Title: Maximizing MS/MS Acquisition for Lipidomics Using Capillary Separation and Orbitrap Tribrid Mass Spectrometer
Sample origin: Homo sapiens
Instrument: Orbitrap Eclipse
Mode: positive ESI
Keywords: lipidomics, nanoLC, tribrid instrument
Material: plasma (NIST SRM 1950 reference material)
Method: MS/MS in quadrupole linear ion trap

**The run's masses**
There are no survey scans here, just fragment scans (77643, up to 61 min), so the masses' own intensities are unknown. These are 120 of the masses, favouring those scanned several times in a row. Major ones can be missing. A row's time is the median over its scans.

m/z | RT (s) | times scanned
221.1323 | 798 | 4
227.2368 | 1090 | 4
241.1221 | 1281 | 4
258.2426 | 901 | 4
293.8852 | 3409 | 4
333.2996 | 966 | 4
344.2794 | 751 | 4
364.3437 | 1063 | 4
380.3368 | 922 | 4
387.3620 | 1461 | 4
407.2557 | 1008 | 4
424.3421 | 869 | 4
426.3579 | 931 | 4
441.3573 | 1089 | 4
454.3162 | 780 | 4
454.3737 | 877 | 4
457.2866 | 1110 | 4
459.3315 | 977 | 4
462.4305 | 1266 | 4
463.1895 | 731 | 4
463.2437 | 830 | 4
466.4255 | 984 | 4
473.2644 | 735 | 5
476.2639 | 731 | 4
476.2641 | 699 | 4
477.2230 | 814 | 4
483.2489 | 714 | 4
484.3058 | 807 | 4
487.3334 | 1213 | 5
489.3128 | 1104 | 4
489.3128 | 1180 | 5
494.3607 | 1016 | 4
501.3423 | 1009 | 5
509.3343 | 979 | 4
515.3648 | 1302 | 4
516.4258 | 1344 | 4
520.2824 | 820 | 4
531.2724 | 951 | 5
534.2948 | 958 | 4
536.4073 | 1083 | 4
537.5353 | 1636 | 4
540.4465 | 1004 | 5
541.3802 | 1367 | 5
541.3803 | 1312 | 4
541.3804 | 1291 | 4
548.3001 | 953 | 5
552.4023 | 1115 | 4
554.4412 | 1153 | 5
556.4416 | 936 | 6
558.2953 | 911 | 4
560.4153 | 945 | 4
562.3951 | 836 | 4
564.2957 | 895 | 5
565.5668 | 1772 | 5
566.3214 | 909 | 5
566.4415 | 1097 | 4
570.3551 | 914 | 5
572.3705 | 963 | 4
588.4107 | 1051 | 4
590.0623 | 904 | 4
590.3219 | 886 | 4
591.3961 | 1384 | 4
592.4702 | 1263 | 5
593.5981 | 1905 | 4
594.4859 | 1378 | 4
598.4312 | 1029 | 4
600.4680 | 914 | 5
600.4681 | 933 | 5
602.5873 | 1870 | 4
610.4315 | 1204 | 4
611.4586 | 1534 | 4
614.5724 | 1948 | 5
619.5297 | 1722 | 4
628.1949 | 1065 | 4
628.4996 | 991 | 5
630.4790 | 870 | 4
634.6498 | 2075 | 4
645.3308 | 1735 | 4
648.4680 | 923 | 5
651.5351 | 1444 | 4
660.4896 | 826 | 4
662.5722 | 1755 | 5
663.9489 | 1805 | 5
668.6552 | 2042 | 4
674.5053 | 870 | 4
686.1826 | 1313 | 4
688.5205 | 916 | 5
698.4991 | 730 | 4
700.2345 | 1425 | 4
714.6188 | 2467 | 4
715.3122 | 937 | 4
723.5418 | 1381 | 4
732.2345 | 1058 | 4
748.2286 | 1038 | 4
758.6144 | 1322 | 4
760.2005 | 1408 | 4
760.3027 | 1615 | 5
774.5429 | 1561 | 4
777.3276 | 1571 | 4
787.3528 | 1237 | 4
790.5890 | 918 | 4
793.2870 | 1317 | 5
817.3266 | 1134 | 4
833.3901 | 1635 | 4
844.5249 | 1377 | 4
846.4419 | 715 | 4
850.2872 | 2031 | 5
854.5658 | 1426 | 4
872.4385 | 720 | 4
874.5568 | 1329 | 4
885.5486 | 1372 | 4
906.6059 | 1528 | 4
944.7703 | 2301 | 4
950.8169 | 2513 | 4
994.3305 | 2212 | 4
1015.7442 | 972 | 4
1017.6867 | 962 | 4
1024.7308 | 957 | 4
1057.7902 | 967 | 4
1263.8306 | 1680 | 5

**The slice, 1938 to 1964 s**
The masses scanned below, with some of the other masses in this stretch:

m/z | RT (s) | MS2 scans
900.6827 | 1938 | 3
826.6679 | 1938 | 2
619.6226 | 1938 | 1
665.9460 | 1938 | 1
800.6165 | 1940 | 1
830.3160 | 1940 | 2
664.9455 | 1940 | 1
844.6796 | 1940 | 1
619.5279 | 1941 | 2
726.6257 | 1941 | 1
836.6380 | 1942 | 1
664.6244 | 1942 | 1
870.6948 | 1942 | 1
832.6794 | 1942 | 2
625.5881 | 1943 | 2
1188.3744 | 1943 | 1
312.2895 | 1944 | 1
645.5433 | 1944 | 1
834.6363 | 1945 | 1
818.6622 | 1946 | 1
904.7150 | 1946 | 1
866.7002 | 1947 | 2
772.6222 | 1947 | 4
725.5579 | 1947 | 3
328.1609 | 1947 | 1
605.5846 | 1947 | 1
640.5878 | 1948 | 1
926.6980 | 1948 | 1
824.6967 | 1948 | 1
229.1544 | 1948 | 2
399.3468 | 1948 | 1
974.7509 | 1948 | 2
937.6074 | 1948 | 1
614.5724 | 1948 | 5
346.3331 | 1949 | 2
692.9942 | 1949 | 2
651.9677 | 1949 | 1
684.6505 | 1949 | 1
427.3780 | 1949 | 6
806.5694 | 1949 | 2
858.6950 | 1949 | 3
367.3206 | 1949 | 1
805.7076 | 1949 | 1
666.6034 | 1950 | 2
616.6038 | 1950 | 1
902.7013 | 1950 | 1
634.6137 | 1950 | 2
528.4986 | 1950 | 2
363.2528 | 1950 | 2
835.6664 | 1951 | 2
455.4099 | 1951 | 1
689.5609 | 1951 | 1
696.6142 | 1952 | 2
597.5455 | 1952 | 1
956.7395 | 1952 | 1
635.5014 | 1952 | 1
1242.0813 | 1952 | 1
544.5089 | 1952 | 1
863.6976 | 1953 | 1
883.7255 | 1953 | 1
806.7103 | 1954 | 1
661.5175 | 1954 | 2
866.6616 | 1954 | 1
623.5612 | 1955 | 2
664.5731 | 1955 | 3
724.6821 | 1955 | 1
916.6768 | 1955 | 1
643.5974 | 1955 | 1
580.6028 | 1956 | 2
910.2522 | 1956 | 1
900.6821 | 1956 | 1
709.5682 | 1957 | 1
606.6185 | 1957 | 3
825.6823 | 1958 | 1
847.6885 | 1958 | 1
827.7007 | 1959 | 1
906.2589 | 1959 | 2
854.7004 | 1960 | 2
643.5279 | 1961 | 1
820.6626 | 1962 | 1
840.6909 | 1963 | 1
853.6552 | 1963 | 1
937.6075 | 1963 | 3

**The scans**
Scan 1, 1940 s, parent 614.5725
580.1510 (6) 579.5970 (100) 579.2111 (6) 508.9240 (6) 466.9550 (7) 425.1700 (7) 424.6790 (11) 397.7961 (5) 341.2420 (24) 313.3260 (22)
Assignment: Composition C37H76NO5+; not identified further. This scan alone may not settle the call. Much of the strong signal is not assigned to this ion.

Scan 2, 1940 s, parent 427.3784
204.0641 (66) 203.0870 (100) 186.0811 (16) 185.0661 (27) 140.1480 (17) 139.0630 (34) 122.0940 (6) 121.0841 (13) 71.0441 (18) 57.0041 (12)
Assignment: Composition C26H51O4+; not identified further. This scan alone may not settle the call. Much of the strong signal is not assigned to this ion.

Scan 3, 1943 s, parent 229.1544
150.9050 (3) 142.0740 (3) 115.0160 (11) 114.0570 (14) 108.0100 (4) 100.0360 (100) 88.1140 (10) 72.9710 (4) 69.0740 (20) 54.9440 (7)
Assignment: Best ion formula, uncertain: C11H21N2O3+. This scan alone may not settle the call. Much of the strong signal is not assigned to this ion.

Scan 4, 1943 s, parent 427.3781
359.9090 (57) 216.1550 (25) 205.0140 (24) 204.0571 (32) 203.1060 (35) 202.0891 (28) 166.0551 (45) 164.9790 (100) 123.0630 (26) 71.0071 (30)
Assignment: Composition C26H51O4+; not identified further. This scan alone may not settle the call. Much of the strong signal is not assigned to this ion.

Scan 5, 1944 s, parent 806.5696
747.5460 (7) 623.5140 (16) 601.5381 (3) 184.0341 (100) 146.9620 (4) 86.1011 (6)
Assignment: Best ion formula, uncertain: C46H81NO8P+. This scan alone may not settle the call.

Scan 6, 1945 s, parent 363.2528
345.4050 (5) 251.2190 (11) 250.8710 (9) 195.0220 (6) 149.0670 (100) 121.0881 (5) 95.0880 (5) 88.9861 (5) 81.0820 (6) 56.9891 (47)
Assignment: Best ion formula, uncertain: C22H35O4+. Much of the strong signal is not assigned to this ion.

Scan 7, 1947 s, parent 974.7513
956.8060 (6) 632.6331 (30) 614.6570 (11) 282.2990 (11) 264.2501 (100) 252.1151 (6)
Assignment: Best ion formula, uncertain: C54H104NO13+. Much of the strong signal is not assigned to this ion.

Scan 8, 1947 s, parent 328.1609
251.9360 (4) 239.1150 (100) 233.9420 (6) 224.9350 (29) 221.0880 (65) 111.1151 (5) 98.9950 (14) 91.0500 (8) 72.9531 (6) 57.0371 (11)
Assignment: Candidate ion formulas, none certain: C12H26NO9+, score 0.09.

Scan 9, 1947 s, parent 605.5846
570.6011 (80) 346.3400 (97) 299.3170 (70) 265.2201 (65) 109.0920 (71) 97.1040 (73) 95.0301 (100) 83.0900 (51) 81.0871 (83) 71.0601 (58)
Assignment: No annotation.

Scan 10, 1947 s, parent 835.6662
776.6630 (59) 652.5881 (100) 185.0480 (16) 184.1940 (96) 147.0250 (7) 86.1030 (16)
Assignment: Likely formula C47H93N2O6P ([M+Na]+, ion C47H93N2NaO6P+). Likely class: Sphingolipids. This scan alone may not settle the call.
Peaks: 776.6630 C46H92NNaO4P+ (loss of CHNO2)

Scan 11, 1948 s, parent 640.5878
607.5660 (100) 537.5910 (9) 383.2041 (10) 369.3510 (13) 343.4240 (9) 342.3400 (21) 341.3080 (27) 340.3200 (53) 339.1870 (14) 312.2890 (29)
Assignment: Composition C39H78NO5+; not identified further.

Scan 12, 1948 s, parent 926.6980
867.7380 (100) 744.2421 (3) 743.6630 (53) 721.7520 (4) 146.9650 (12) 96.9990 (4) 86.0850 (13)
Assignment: Best ion formula, uncertain: C54H98NNaO7P+. Another ion of the same compound would help confirm this. Much of the strong signal is not assigned to this ion.

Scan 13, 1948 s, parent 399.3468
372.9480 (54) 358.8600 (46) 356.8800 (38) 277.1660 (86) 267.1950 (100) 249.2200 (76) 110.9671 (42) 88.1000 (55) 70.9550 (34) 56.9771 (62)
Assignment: Best ion formula, uncertain: C24H47O4+. Much of the strong signal is not assigned to this ion.

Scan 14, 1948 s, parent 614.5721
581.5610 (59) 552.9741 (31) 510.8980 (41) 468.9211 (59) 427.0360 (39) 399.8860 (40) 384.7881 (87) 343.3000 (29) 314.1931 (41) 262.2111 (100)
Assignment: Best ion formula, uncertain: C37H76NO5+. This scan alone may not settle the call. Much of the strong signal is not assigned to this ion.

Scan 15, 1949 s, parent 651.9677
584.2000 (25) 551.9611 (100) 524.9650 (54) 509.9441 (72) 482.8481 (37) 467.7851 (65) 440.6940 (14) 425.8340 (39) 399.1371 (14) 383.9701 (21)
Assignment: Likely inorganic or metal-containing ion.

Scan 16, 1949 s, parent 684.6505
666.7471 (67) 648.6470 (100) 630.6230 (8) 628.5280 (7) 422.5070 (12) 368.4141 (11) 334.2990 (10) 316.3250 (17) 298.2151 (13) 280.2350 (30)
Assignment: Best ion formula, uncertain: C42H86NO5+.

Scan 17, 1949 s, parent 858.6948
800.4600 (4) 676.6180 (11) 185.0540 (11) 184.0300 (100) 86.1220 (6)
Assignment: Tentatively the lipid PE 44:1 (C49H96NO8P, [M+H]+).

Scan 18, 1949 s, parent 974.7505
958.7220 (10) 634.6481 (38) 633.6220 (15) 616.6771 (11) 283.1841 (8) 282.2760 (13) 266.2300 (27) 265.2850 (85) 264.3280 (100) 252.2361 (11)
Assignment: Best ion formula, uncertain: C54H104NO13+. Much of the strong signal is not assigned to this ion.

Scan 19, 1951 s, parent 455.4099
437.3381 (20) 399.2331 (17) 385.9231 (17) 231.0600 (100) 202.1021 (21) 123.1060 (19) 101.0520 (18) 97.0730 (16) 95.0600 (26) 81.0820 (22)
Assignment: Unknown.

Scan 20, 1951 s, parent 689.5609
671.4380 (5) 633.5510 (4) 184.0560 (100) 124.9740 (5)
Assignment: Best ion formula, uncertain: C38H78N2O6P+. This scan alone may not settle the call. Much of the strong signal is not assigned to this ion.

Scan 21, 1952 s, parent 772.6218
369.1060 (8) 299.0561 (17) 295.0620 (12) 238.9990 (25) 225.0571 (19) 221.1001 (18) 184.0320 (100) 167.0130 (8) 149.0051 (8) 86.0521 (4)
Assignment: Best ion formula, uncertain: C44H87NO7P+.

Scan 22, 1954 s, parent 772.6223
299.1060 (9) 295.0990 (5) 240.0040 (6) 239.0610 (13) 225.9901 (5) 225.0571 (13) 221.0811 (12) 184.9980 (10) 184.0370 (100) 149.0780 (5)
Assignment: Best ion formula, uncertain: C44H87NO7P+.
Peaks: 184.0370 C4H11NO5P+; 221.0811 C12H13O4+

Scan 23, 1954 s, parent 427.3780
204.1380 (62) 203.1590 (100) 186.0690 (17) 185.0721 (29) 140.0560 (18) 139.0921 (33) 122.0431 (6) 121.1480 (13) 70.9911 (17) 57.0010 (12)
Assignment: Best ion formula, uncertain: C26H51O4+. This scan alone may not settle the call. Much of the strong signal is not assigned to this ion.

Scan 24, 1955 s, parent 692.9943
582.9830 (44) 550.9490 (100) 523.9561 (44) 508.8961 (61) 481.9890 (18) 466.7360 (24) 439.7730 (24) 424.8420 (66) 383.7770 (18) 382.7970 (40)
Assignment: Likely inorganic or metal-containing ion.

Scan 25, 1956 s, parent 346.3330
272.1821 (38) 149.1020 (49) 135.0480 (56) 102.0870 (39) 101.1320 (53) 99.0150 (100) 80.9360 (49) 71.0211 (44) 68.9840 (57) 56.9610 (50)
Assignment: Unassigned.

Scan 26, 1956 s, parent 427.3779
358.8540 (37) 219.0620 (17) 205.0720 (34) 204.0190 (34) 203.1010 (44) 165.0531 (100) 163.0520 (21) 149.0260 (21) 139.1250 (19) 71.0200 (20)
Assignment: Best ion formula, uncertain: C26H51O4+. This scan alone may not settle the call. Much of the strong signal is not assigned to this ion.

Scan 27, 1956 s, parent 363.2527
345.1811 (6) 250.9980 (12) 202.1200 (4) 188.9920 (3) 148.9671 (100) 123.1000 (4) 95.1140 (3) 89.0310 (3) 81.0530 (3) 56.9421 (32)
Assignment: Best ion formula, uncertain: C22H35O4+. Much of the strong signal is not assigned to this ion.

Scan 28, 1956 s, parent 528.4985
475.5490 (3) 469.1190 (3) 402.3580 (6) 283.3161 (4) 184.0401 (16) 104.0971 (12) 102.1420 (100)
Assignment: Best ion formula, uncertain: C32H66NO4+. Much of the strong signal is not assigned to this ion.

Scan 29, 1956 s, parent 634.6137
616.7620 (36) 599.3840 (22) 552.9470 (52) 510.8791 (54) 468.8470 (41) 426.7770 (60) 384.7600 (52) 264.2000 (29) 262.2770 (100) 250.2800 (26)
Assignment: Likely inorganic or metal-containing ion.

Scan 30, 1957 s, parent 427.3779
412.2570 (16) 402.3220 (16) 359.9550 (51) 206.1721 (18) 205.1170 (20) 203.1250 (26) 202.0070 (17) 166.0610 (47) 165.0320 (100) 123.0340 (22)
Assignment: Composition C26H51O4+; not identified further. This scan alone may not settle the call. Much of the strong signal is not assigned to this ion.

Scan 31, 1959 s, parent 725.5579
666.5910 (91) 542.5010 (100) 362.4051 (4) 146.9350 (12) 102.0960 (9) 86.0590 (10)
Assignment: Candidate ion formulas, none certain: C41H78N2O6P+, score 0.08.

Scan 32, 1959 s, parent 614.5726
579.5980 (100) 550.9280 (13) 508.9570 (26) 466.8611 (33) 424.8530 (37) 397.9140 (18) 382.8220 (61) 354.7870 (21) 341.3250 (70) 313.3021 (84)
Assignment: Composition C37H76NO5+; not identified further. This scan alone may not settle the call. Much of the strong signal is not assigned to this ion.

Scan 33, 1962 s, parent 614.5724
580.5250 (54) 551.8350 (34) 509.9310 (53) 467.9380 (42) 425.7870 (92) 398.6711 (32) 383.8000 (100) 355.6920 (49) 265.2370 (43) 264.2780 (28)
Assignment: Best ion formula, uncertain: C37H76NO5+. Much of the strong signal is not assigned to this ion.

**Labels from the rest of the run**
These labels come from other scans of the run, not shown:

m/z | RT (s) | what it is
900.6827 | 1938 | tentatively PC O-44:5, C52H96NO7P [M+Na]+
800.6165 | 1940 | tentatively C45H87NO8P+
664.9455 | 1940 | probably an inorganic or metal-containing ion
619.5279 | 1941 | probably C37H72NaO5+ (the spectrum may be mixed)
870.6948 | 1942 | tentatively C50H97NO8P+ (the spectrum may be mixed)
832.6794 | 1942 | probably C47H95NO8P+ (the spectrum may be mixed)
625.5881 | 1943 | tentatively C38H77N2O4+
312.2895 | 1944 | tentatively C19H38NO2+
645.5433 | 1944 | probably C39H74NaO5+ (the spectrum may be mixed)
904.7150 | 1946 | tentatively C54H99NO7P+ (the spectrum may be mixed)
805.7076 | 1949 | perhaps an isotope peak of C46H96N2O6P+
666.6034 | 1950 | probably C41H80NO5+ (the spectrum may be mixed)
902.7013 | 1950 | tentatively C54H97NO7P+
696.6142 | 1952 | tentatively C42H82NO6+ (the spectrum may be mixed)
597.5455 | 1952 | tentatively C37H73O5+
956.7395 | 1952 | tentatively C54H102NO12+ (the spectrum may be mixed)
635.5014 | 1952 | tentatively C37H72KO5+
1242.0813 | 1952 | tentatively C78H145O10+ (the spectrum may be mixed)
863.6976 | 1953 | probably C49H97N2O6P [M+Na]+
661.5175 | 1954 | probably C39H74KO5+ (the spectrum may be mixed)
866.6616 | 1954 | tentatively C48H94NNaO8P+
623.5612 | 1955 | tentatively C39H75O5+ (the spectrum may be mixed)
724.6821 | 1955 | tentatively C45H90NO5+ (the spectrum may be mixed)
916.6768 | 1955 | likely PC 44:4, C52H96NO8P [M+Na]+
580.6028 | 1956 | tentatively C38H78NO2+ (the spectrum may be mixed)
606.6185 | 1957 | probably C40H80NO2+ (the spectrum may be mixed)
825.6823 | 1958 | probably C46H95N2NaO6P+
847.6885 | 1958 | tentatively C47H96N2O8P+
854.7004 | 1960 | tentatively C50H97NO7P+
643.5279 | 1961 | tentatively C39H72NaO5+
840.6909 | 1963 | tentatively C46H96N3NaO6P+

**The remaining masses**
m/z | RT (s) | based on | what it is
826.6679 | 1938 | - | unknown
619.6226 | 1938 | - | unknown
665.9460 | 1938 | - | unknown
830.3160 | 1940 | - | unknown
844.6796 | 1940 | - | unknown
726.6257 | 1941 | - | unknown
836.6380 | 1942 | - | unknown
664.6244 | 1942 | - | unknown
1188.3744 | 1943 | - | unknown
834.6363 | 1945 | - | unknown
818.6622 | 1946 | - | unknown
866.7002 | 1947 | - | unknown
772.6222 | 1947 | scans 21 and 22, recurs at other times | tentatively C44H87NO7P+ (perhaps background, or a peak's tail)
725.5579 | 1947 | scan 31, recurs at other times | unknown (perhaps background, or a peak's tail)
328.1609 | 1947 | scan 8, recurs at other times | unknown (perhaps background, or a peak's tail)
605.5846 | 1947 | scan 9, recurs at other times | unknown (perhaps background, or a peak's tail)
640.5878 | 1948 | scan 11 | probably C39H78NO5+
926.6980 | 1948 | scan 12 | tentatively C54H98NNaO7P+ (the spectrum may be mixed)
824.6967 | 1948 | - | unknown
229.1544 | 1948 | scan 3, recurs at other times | tentatively C11H21N2O3+ (the spectrum may be mixed) (perhaps background, or a peak's tail)
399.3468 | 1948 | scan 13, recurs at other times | tentatively C24H47O4+ (the spectrum may be mixed) (perhaps background, or a peak's tail)
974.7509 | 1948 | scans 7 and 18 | tentatively C54H104NO13+ (the spectrum may be mixed)
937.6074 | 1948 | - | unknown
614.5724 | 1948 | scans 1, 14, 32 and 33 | probably C37H76NO5+ (the spectrum may be mixed)
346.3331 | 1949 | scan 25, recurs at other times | unknown (perhaps background, or a peak's tail)
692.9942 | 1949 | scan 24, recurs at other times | probably an inorganic or metal-containing ion (perhaps background, or a peak's tail)
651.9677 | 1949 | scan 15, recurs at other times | probably an inorganic or metal-containing ion (perhaps background, or a peak's tail)
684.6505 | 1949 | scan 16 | tentatively C42H86NO5+
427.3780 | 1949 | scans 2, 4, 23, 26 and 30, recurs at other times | probably C26H51O4+ (the spectrum may be mixed) (perhaps background, or a peak's tail)
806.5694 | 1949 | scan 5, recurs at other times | tentatively C46H81NO8P+ (perhaps background, or a peak's tail)
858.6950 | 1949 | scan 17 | tentatively PE 44:1, C49H96NO8P [M+H]+
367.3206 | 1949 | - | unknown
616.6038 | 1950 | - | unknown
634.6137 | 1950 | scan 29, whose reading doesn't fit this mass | unknown
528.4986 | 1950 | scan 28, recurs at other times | tentatively C32H66NO4+ (the spectrum may be mixed) (perhaps background, or a peak's tail)
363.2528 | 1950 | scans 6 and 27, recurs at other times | tentatively C22H35O4+ (the spectrum may be mixed) (perhaps background, or a peak's tail)
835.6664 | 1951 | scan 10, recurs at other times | probably C47H93N2O6P [M+Na]+ (perhaps background, or a peak's tail)
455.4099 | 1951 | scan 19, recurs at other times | unknown (perhaps background, or a peak's tail)
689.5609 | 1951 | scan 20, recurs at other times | tentatively C38H78N2O6P+ (the spectrum may be mixed) (perhaps background, or a peak's tail)
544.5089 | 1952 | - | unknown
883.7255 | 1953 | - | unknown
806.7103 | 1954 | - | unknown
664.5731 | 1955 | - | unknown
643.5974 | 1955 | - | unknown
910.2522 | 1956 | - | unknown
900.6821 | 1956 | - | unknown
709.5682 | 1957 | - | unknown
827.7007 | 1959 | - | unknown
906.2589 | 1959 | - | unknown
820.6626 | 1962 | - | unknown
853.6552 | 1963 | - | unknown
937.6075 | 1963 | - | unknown